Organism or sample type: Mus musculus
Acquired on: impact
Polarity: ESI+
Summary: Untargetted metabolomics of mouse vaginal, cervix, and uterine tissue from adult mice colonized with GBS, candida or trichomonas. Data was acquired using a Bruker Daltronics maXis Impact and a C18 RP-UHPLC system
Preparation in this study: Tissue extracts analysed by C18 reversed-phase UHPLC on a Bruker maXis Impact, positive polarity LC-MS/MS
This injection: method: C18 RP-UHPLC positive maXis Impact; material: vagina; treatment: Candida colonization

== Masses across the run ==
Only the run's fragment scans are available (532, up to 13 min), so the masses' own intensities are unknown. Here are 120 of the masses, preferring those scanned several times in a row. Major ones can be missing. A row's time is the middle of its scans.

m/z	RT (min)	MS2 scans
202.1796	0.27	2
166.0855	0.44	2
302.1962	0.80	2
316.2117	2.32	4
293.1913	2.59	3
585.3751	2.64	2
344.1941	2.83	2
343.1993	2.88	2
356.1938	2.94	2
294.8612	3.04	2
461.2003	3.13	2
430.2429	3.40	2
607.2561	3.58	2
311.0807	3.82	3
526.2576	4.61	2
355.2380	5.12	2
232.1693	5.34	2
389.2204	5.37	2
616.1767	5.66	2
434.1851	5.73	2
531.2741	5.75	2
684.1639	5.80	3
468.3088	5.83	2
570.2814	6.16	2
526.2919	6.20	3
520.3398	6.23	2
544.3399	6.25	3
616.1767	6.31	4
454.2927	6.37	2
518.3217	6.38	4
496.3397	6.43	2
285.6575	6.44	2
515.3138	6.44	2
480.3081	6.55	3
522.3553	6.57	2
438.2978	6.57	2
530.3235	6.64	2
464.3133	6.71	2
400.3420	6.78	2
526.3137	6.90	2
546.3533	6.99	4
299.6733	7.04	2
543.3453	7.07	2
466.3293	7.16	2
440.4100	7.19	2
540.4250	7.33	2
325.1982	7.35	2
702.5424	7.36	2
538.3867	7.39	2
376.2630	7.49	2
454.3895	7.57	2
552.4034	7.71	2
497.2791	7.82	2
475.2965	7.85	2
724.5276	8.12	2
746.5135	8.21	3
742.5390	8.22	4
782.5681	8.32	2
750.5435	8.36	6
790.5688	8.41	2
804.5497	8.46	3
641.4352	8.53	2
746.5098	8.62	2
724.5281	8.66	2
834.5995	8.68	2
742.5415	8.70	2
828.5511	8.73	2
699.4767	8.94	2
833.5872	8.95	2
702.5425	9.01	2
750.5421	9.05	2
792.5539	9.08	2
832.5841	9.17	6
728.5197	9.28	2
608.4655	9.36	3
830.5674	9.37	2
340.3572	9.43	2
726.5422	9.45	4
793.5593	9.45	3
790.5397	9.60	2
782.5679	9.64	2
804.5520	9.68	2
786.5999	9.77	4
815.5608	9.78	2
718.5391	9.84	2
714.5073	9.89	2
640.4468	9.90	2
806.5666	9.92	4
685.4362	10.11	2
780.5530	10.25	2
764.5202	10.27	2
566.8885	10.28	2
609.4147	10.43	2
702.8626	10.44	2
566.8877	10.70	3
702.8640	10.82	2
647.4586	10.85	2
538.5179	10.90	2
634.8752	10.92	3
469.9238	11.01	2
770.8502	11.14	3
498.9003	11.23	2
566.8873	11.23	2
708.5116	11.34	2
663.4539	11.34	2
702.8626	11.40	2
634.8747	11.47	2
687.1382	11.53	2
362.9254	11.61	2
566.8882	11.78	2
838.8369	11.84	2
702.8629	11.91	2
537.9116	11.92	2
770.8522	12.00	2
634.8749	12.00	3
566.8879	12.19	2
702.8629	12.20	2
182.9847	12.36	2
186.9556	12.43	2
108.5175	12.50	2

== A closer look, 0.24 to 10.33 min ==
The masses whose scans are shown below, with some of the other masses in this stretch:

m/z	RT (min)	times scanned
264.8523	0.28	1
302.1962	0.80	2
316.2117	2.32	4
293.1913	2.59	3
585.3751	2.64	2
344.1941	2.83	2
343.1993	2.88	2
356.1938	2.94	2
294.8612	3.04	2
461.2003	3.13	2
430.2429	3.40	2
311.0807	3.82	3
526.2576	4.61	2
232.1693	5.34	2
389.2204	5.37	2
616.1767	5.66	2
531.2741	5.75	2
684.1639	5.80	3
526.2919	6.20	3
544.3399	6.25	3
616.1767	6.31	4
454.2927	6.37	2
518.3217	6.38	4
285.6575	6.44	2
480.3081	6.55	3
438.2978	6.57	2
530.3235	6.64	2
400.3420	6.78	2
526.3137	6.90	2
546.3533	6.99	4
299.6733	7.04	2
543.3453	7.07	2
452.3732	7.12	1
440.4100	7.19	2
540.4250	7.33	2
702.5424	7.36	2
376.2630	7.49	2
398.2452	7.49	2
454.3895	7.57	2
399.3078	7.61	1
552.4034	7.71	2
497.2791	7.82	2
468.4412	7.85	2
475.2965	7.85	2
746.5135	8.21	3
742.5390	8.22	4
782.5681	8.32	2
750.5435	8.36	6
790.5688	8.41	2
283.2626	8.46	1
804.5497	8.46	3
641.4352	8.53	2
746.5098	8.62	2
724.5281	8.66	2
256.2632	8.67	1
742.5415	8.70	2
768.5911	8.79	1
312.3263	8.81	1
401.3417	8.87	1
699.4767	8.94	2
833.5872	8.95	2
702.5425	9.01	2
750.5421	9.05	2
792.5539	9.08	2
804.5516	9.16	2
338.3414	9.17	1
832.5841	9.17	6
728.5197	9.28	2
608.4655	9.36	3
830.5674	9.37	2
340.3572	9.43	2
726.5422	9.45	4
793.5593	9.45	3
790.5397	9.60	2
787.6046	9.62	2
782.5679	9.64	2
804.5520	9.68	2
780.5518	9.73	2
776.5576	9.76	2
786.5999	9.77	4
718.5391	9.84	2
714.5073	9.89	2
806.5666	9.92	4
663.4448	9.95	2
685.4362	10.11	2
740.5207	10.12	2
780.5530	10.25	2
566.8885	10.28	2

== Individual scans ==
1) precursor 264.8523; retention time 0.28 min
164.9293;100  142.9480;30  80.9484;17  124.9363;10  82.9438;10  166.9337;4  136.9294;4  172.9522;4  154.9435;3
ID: Likely inorganic or metal-containing ion. (p = 0.65)

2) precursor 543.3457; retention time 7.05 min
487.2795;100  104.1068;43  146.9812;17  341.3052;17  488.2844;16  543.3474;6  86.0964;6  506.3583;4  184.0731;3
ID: Small ions: 104.1068 C5H14NO+, 86.0964 C5H12N+. Formula: undetermined. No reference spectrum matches.

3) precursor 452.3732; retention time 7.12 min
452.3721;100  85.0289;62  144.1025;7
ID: The ion is C27H50NO4+. (p = 0.99). Class: Fatty Acyls.
Peak formulas, by exact mass: 452.3721 C27H50NO4+ (precursor); 144.1025 C7H14NO2+; 85.0289 C4H5O2+

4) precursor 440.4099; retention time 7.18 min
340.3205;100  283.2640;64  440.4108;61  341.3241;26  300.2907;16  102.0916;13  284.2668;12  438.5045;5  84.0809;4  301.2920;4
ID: Ion C27H54NO3+, likely [M+H]+ of C27H53NO3; structure open.

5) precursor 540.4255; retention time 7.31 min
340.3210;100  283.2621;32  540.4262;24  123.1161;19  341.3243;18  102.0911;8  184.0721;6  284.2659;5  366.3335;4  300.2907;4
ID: Ion C31H58NO6+, likely [M+H]+ of C31H57NO6; structure open. (p = 0.81). Class: Fatty Acyls.
Candidates for C31H57NO6 [M+H]+, with the chance of each: 0.23 CCCCCCCCCCCCCCCC(=O)OCCN1C(C)(C)CC(OC(=O)CCC(=O)O)CC1(C)C (in silico); 0.77 none of these
Peak formulas, by exact mass: 540.4262 C31H58NO6+ (precursor); 340.3210 C21H42NO2+; 283.2621 C18H35O2+; 123.1161 C9H15+; 102.0911 C5H12NO+

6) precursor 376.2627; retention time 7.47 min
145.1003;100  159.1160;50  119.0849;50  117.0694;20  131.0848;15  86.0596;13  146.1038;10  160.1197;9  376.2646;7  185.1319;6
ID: Ion C26H34NO+, likely [M+H]+ of C26H33NO; structure open. (p = 0.88).
Peak formulas, by exact mass: 376.2646 C26H34NO+ (precursor); 185.1319 C14H17+; 159.1160 C12H15+; 145.1003 C11H13+; 131.0848 C10H11+; 119.0849 C9H11+; 117.0694 C9H9+; 86.0596 C4H8NO+

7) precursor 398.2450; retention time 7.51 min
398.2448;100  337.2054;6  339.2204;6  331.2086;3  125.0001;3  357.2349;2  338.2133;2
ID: Elutes with scan 6, and together they fit one molecule, C26H33NO, as [M+H]+ there and [M+Na]+ here. The ion is then C26H33NNaO+.

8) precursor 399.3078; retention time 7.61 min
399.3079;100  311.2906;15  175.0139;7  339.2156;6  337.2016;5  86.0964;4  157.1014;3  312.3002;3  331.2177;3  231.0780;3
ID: Small ions: 157.1014 C12H13+, 86.0964 C5H12N+. Formula: undetermined. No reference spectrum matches.

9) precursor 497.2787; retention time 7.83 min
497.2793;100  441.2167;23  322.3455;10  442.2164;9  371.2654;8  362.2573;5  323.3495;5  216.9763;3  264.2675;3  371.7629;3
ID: Best ion formula, uncertain: C24H41N4O5S+. A better scan would help confirm this.

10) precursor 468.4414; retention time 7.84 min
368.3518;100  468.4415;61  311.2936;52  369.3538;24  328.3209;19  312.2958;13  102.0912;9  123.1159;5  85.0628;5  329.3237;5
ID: [M+H]+ of C29H57NO3; a weak lead is CCCCCCCCCCCCCCCCCC(=O)OCCN1C(C)(C)CC(O)CC1(C)C or something close to it. (p = 0.63). Class: Fatty Acyls.
Peak formulas, by exact mass: 468.4415 C29H58NO3+ (precursor); 368.3518 C23H46NO2+; 328.3209 C20H42NO2+; 311.2936 C20H39O2+; 123.1159 C9H15+; 102.0912 C5H12NO+

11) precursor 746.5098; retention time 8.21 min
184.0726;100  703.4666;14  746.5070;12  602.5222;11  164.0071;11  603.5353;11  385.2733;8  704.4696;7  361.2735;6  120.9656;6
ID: Best ion formula, uncertain: C41H74NNaO7P+. (p = 0.59).
Peak formulas, by exact mass: 746.5070 C41H74NNaO7P+ (precursor); 703.4666 C39H69NaO7P+ (loss of C2H5N); 603.5353 C39H71O4+; 385.2733 C25H37O3+; 361.2735 C23H37O3+; 164.0071 C2H8NNaO4P+

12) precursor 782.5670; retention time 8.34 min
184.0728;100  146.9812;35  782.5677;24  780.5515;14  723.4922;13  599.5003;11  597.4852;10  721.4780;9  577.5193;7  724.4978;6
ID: Best ion formula, uncertain: C44H81NO8P+. (p = 0.70). Class: Glycerophospholipids.
Peak formulas, by exact mass: 782.5677 C44H81NO8P+ (precursor); 723.4922 C41H72O8P+ (loss of C3H9N); 599.5003 C39H67O4+; 577.5193 C37H69O4+

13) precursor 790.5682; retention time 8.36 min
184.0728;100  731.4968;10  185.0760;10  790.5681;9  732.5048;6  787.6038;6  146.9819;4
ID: Best ion formula, uncertain: C44H82NNaO7P+. A better scan would help confirm this. (p = 0.61).
Peak formulas, by exact mass: 790.5681 C44H82NNaO7P+ (precursor); 731.4968 C41H73NaO7P+ (loss of C3H9N); 146.9819 C2H5NaO4P+

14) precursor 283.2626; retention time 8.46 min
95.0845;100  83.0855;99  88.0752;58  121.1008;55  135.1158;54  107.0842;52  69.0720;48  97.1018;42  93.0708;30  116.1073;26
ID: The ion is C18H35O2+. A better scan would help confirm this. (p = 0.97).
Peak formulas, by exact mass: 135.1158 C10H15+; 121.1008 C9H13+; 97.1018 C7H13+; 95.0845 C7H11+; 83.0855 C6H11+

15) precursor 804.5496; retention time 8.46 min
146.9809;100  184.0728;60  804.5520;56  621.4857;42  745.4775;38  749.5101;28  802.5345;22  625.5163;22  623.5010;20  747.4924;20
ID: Tentatively the lipid PC 36:4 (C44H80NO8P, [M+Na]+). (p = 0.58).
Peak formulas, by exact mass: 804.5520 C44H80NNaO8P+ (precursor); 747.4924 C41H73NaO8P+ (loss of C3H7N); 745.4775 C41H71NaO8P+ (loss of C3H9N); 146.9809 C2H5NaO4P+

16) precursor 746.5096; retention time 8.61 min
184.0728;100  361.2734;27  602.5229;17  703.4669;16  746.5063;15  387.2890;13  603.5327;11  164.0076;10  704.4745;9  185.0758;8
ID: Best ion formula, uncertain: C41H74NNaO7P+. (p = 0.59).
Peak formulas, by exact mass: 746.5063 C41H74NNaO7P+ (precursor); 703.4669 C39H69NaO7P+ (loss of C2H5N); 387.2890 C25H39O3+; 361.2734 C23H37O3+; 164.0076 C2H8NNaO4P+

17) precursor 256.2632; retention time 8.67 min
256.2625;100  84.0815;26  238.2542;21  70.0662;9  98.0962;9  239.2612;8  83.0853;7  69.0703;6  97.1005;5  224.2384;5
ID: Ion C16H34NO+, likely [M+H]+ of C16H33NO; structure open. A better scan would help confirm this. (p = 0.78).
Peak formulas, by exact mass: 256.2625 C16H34NO+ (precursor); 98.0962 C6H12N+; 97.1005 C7H13+; 84.0815 C5H10N+; 83.0853 C6H11+; 69.0703 C5H9+

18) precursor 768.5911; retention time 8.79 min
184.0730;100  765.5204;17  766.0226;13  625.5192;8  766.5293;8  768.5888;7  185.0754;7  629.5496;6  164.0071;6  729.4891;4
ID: Probably PC O-36:4, C44H82NO7P, as [M+H]+. A better scan would help confirm this. (p = 0.71).
Peak formulas, by exact mass: 768.5888 C44H83NO7P+ (precursor); 629.5496 C41H73O4+; 625.5192 C41H69O4+

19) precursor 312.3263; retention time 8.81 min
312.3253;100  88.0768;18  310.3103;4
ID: The ion is C20H42NO+. A better scan would help confirm this.

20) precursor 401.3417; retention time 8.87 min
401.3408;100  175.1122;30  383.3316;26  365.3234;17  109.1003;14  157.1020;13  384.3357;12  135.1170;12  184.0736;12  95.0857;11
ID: Losses from the precursor: H2O to 383.3316. Small ions: 135.1170 C10H15+, 95.0857 C7H11+. Formula: undetermined. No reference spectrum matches.

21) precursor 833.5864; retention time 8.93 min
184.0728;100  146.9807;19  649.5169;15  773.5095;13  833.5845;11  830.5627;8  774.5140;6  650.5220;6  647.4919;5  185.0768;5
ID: Probably PC 40:7, C48H82NO8P, as [M+H]+. The selected precursor is its M+1 isotope peak. (p = 0.79)

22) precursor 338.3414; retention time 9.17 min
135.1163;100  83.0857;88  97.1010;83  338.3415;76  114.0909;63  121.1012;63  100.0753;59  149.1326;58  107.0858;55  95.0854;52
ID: Ion C22H44NO+, likely [M+H]+ of C22H43NO; structure open. (p = 0.97). Class: Fatty Acyls.
Peak formulas, by exact mass: 338.3415 C22H44NO+ (precursor); 149.1326 C11H17+; 135.1163 C10H15+; 121.1012 C9H13+; 114.0909 C6H12NO+; 107.0858 C8H11+; 100.0753 C5H10NO+; 97.1010 C7H13+; 95.0854 C7H11+; 83.0857 C6H11+

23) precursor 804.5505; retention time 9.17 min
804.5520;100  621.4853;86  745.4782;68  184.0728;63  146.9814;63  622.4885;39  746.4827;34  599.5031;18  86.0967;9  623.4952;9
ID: Tentatively the lipid PC 36:4 (C44H80NO8P, [M+Na]+). (p = 0.61).
Peak formulas, by exact mass: 804.5520 C44H80NNaO8P+ (precursor); 745.4782 C41H71NaO8P+ (loss of C3H9N); 599.5031 C39H67O4+; 146.9814 C2H5NaO4P+; 86.0967 C5H12N+

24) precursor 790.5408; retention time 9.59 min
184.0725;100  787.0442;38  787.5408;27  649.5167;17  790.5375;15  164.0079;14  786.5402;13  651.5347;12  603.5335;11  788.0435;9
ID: Best ion formula, uncertain: C45H77NO8P+. A better scan would help confirm this. (p = 0.58).
Peak formulas, by exact mass: 790.5375 C45H77NO8P+ (precursor); 651.5347 C43H71O4+; 603.5335 C39H71O4+

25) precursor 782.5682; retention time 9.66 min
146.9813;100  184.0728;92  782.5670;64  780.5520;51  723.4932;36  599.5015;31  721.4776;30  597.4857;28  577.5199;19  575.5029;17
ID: Best ion formula, uncertain: C42H82NNaO8P+. (p = 0.86). Class: Glycerophospholipids.
Peak formulas, by exact mass: 782.5670 C42H82NNaO8P+ (precursor); 723.4932 C39H73NaO8P+ (loss of C3H9N); 577.5199 C37H69O4+; 575.5029 C37H67O4+; 146.9813 C2H5NaO4P+

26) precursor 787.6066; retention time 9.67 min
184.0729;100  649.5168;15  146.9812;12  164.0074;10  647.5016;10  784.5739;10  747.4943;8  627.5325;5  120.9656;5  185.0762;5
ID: Best ion formula, uncertain: C44H85NO8P+. (p = 0.88) Class: Glycerophospholipids. The selected precursor is its M+1 isotope peak.

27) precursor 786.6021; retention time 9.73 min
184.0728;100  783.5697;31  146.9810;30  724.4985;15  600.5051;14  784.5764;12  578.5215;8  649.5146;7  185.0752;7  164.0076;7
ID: The ion is C44H85NO8P+.

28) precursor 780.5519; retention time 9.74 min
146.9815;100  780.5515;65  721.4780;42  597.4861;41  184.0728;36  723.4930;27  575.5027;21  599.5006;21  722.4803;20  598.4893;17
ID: Tentatively the lipid PC 34:2 (C42H80NO8P, [M+Na]+). (p = 0.52).
Peak formulas, by exact mass: 780.5515 C42H80NNaO8P+ (precursor); 723.4930 C39H73NaO8P+ (loss of C3H7N); 721.4780 C39H71NaO8P+ (loss of C3H9N); 575.5027 C37H67O4+; 146.9815 C2H5NaO4P+

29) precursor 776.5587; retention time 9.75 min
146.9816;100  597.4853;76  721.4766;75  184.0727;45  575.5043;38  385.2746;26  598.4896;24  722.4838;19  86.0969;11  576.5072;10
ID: Best ion formula, uncertain: C45H79NO7P+.

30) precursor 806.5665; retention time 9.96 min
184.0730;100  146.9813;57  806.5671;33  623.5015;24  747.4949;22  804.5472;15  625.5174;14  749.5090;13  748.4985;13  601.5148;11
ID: Ion C46H81NO8P+, likely [M+H]+ of C46H80NO8P; structure open. (p = 0.89). Class: Glycerophospholipids.
Peak formulas, by exact mass: 806.5671 C46H81NO8P+ (precursor); 749.5090 C43H74O8P+ (loss of C3H7N); 747.4949 C43H72O8P+ (loss of C3H9N)

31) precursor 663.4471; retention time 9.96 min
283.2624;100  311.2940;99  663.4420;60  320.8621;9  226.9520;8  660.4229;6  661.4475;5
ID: Formula candidates: C38H63O9+, score 0.53. The first would be C38H62O9 as [M+H]+. If C38H63O9+: fragment formulas: 311.2940 C20H39O2+, 283.2624 C18H35O2+. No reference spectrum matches.

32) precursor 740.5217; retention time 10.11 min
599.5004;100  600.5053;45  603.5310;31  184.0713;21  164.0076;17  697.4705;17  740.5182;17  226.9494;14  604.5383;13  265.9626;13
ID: The ion is C41H75NO8P+. A better scan would help confirm this.

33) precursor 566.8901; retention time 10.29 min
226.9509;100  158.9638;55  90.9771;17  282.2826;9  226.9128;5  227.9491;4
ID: Likely salt cluster ion. (p = 0.80)

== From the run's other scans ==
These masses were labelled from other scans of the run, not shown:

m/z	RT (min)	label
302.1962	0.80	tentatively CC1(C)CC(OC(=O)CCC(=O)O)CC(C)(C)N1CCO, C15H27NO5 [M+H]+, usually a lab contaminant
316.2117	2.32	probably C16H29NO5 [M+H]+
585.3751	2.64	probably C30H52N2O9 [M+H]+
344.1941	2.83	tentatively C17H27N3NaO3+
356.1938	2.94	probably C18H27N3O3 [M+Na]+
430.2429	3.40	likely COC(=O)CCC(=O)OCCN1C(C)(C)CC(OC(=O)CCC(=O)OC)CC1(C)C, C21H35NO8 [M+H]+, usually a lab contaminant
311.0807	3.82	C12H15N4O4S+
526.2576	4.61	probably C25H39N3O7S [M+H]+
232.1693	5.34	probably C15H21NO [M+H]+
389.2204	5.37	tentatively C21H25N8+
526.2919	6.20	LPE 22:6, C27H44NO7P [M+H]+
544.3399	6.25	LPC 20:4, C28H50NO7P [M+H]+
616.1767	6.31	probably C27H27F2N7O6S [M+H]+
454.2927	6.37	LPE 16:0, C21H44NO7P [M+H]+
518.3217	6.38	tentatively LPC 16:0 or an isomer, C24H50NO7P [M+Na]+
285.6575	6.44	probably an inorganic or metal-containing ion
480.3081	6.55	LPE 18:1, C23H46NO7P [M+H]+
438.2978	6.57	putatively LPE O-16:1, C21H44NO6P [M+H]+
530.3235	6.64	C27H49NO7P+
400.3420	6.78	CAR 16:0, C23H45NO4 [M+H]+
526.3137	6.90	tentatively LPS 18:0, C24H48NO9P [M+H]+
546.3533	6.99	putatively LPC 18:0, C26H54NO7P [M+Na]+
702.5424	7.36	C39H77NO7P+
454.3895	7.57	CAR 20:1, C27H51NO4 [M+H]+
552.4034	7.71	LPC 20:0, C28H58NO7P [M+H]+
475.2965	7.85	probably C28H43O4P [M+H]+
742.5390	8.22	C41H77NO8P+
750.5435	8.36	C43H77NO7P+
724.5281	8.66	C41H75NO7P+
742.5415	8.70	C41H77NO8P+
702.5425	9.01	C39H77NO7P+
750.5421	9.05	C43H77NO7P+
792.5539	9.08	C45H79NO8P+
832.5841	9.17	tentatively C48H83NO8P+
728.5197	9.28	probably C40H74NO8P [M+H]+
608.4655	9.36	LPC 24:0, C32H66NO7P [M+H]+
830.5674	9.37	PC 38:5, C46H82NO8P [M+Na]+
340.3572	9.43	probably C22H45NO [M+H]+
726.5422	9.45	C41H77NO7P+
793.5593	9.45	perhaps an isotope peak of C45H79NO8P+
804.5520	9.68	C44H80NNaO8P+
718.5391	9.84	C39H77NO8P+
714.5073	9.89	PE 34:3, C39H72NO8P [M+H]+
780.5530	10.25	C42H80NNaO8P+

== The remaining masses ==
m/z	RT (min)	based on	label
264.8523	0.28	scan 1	probably an inorganic or metal-containing ion
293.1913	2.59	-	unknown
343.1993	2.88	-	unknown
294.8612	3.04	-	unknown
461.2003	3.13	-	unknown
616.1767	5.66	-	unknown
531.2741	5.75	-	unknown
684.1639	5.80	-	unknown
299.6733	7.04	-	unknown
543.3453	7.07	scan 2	unknown
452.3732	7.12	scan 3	C27H50NO4+
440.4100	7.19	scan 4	probably C27H53NO3 [M+H]+
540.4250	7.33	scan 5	probably C31H57NO6 [M+H]+
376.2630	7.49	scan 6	probably C26H33NO [M+H]+
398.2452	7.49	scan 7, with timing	probably [M+Na]+ of the molecule that gives 376.2630 (C26H33NO)
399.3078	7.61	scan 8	unknown
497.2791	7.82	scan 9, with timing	tentatively C24H41N4O5S+, though it may just be [M+Na]+ of the molecule that gives 475.2965 (C28H43O4P)
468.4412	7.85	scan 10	tentatively CCCCCCCCCCCCCCCCCC(=O)OCCN1C(C)(C)CC(O)CC1(C)C or an isomer, C29H57NO3 [M+H]+, usually a lab contaminant
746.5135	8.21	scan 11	tentatively C41H74NNaO7P+
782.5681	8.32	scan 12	tentatively C44H81NO8P+
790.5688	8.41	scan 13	tentatively C44H82NNaO7P+
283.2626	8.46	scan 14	probably C18H35O2+
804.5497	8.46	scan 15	tentatively PC 36:4, C44H80NO8P [M+Na]+
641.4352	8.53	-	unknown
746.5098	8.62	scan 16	tentatively C41H74NNaO7P+
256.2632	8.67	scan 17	probably C16H33NO [M+H]+
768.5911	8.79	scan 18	likely PC O-36:4, C44H82NO7P [M+H]+
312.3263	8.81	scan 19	probably C20H42NO+
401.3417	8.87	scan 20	unknown
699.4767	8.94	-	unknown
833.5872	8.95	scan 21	perhaps an isotope peak of C48H83NO8P+
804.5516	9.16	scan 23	tentatively PC 36:4, C44H80NO8P [M+Na]+
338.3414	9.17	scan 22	probably C22H43NO [M+H]+
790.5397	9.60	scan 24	tentatively C45H77NO8P+
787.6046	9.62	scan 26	perhaps an isotope peak of C44H85NO8P+
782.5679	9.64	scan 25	tentatively C42H82NNaO8P+
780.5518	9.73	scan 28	tentatively PC 34:2, C42H80NO8P [M+Na]+
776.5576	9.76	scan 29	tentatively C45H79NO7P+
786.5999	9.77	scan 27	probably C44H85NO8P+
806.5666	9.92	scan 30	probably C46H80NO8P [M+H]+
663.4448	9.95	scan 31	unknown
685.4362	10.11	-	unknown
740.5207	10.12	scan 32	probably C41H75NO8P+
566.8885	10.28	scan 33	probably a salt cluster ion

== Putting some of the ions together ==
- At 7.49 min, 2 masses probably come from one molecule, C26H33NO: 376.2630 [M+H]+ and 398.2452 [M+Na]+.